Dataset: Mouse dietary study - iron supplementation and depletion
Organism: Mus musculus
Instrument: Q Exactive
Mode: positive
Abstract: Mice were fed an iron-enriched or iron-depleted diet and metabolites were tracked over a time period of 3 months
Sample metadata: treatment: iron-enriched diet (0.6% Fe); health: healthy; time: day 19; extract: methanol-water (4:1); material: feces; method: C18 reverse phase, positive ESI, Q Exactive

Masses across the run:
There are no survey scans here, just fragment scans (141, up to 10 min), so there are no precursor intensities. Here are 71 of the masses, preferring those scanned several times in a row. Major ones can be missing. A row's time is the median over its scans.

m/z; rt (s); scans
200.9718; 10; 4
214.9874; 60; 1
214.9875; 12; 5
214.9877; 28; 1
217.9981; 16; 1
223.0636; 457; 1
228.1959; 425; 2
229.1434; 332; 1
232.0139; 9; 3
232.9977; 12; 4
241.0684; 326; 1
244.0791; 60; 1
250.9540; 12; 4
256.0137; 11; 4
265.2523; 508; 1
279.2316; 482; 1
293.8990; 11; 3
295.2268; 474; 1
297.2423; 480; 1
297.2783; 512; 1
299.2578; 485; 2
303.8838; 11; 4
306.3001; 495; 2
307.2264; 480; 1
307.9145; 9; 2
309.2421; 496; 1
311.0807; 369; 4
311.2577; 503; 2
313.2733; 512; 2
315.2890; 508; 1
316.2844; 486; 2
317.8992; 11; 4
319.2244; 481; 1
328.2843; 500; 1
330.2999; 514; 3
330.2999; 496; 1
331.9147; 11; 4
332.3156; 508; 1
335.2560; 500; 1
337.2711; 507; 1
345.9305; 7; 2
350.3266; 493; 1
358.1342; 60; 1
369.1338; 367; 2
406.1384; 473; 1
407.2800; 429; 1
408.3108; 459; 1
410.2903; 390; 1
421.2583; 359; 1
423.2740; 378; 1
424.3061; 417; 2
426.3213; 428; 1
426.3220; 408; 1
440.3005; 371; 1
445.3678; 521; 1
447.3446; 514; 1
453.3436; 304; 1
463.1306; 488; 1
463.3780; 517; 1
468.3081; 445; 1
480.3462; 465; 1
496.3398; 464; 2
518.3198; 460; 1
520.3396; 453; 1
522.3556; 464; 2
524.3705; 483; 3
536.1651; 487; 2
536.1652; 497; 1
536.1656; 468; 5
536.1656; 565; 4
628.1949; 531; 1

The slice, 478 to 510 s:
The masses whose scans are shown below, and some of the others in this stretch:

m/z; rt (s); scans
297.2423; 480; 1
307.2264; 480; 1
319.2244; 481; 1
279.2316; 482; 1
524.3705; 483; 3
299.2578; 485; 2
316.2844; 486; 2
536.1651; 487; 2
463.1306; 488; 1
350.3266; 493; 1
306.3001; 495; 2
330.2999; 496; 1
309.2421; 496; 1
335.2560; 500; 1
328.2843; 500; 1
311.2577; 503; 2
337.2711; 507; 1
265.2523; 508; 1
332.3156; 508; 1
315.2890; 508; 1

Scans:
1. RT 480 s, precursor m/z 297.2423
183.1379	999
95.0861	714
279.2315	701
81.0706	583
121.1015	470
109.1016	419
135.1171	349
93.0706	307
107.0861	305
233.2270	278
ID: Ion formula C18H33O3+; adduct and structure open. Confidence 1.00.
Annotated peaks: m/z 279.2315 C18H31O2+ (H2O lost); m/z 233.2270 C17H29+ (CH2O2 + H2O lost); m/z 183.1379 C11H19O2+; m/z 135.1171 C10H15+; m/z 121.1015 C9H13+; m/z 109.1016 C8H13+; m/z 107.0861 C8H11+; m/z 95.0861 C7H11+; m/z 93.0706 C7H9+; m/z 81.0706 C6H9+

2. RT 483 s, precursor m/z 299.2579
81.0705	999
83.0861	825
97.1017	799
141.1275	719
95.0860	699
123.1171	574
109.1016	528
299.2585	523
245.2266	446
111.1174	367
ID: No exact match. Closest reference: FA 18:2 ([M+H]+ 281.2475), shifted by +18.0106 (+H2O). 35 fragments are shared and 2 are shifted. Ion formula C18H35O3+. Suggests water added: a hydrated form, or a less dehydrated ion of the same compound. The link is tentative.
Annotated peaks: m/z 299.2585 precursor; m/z 245.2266 C18H29+ (3 H2O lost); m/z 141.1275 C9H17O+; m/z 123.1171 C9H15+; m/z 111.1174 C8H15+; m/z 109.1016 C8H13+; m/z 97.1017 C7H13+; m/z 95.0860 C7H11+; m/z 83.0861 C6H11+; m/z 81.0705 C6H9+

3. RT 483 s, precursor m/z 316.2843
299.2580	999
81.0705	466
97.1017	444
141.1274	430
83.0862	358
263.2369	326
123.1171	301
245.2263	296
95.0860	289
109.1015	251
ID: Ion formula C18H38NO3+; adduct and structure open. Confidence 1.00. Likely class: Fatty Acyls.
Annotated peaks: m/z 299.2580 C18H35O3+ (NH3 lost); m/z 263.2369 C18H31O+ (2 H2O + NH3 lost); m/z 245.2263 C18H29+; m/z 141.1274 C9H17O+; m/z 123.1171 C9H15+; m/z 109.1015 C8H13+; m/z 97.1017 C7H13+; m/z 95.0860 C7H11+; m/z 83.0862 C6H11+; m/z 81.0705 C6H9+

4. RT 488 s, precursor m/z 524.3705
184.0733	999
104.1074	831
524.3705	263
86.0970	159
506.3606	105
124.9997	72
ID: Fragments are those of a lysophosphatidylcholine. Mass fits LPC 18:0, C26H54NO7P, as [M+H]+.
Annotated peaks: m/z 524.3705 precursor; m/z 506.3606 C26H53NO6P+ (H2O lost); m/z 184.0733 C5H15NO4P+; m/z 124.9997 C2H6O4P+; m/z 104.1074 C5H14NO+; m/z 86.0970 C5H12N+

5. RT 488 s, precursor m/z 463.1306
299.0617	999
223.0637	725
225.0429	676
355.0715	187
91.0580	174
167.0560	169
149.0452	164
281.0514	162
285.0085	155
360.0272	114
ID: [M+H-2H2O]+ of C23H25F3N2O5S; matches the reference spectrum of c1(S(=O)(=O)N2C(C)CN(c3ccc(OC(F)(F)F)cc3)CC2C)cccc2c1CC(C(=O)O)C2.
Annotated peaks: m/z 299.0617 C16H13NO3S+•; m/z 285.0085 C12H6F3NO2S+•; m/z 91.0580 C4H11S+

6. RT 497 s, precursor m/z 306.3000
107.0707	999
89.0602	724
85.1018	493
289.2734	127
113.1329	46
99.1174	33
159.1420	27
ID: Ion C17H40NO3+, likely [M+NH4]+ of C17H36O3; structure open. Confidence 0.94. Likely class: Organooxygen compounds.
Annotated peaks: m/z 289.2734 C17H37O3+ (NH3 lost); m/z 113.1329 C8H17+; m/z 107.0707 C4H11O3+; m/z 85.1018 C6H13+
Ranked candidates for C17H36O3 [M+NH4]+: 2-(2-tridecoxyethoxy)ethanol, CCCCCCCCCCCCCOCCOCCO, p=16%; 2-[2-(11-methyldodecoxy)ethoxy]ethanol, CC(C)CCCCCCCCCCOCCOCCO, p=8%; CCC(C)CCCCCCCCCOCCOCCO (in silico), p=3%; other, p=73%

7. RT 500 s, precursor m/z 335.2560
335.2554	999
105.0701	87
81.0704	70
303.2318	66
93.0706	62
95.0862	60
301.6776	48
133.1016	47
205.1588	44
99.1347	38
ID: Ion formula C19H36NaO3+; adduct and structure open. Confidence 0.97. Likely class: Fatty Acyls. Another ion of the same compound would help confirm this.
Annotated peaks: m/z 335.2554 precursor; m/z 303.2318 C18H32NaO2+ (CH4O lost); m/z 133.1016 C10H13+; m/z 105.0701 C8H9+; m/z 95.0862 C7H11+; m/z 93.0706 C7H9+; m/z 81.0704 C6H9+

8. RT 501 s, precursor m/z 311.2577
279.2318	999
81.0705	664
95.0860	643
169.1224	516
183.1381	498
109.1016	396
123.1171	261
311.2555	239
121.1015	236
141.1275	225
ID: Ion formula C19H35O3+; adduct and structure open. Confidence 1.00.
Annotated peaks: m/z 311.2555 precursor; m/z 279.2318 C18H31O2+ (CH4O lost); m/z 183.1381 C11H19O2+; m/z 169.1224 C10H17O2+; m/z 141.1275 C9H17O+; m/z 123.1171 C9H15+; m/z 121.1015 C9H13+; m/z 109.1016 C8H13+; m/z 95.0860 C7H11+; m/z 81.0705 C6H9+

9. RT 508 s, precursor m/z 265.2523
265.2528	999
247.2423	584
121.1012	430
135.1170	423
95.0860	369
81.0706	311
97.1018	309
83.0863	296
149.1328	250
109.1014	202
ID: Ion formula C18H33O+; adduct and structure open. Confidence 1.00. Likely class: Fatty Acyls.
Annotated peaks: m/z 265.2528 precursor; m/z 247.2423 C18H31+ (H2O lost); m/z 149.1328 C11H17+; m/z 135.1170 C10H15+; m/z 121.1012 C9H13+; m/z 109.1014 C8H13+; m/z 97.1018 C7H13+; m/z 95.0860 C7H11+; m/z 83.0863 C6H11+; m/z 81.0706 C6H9+

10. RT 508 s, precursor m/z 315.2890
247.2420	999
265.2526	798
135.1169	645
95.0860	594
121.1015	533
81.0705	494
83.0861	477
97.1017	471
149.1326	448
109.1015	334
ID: Ion C19H39O3+, likely [M+H]+ of C19H38O3; structure open. Confidence 0.97. Likely class: Fatty Acyls.
Annotated peaks: m/z 265.2526 C18H33O+; m/z 247.2420 C18H31+; m/z 149.1326 C11H17+; m/z 135.1169 C10H15+; m/z 121.1015 C9H13+; m/z 109.1015 C8H13+; m/z 97.1017 C7H13+; m/z 95.0860 C7H11+; m/z 83.0861 C6H11+; m/z 81.0705 C6H9+

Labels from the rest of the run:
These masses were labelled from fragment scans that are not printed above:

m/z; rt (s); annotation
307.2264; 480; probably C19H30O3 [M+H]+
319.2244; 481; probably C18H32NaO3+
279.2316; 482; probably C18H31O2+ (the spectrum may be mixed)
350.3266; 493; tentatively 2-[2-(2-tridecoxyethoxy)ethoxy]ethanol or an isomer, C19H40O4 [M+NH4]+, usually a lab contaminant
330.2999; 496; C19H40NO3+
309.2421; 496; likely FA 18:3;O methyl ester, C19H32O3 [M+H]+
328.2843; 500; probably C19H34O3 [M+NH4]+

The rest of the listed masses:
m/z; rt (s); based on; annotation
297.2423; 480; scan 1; C18H33O3+
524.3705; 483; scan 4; LPC 18:0, C26H54NO7P [M+H]+
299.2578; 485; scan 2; C18H35O3+
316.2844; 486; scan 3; C18H38NO3+
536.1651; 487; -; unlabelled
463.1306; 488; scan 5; putatively CC1CN(c2ccc(OC(F)(F)F)cc2)CC(C)N1S(=O)(=O)c1cccc2c1CC(C(=O)O)C2, C23H25F3N2O5S [M+H-2H2O]+
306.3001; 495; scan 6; probably C17H36O3 [M+NH4]+
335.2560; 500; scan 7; probably C19H36NaO3+
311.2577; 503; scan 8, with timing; probably [M+H]+ of the molecule that gives 328.2843 (C19H34O3)
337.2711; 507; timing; probably [M+Na]+ of the molecule that gives 315.2890 (C19H38O3)
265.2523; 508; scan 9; C18H33O+
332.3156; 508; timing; probably [M+NH4]+ of the molecule that gives 315.2890 (C19H38O3)
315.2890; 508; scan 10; probably C19H38O3 [M+H]+

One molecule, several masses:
- At 500 s, 2 masses probably come from one molecule, C19H34O3: 328.2843 [M+NH4]+ and 311.2577 [M+H]+.
- At 508 s, 3 masses probably come from one molecule, C19H38O3: 315.2890 [M+H]+, 337.2711 [M+Na]+ and 332.3156 [M+NH4]+.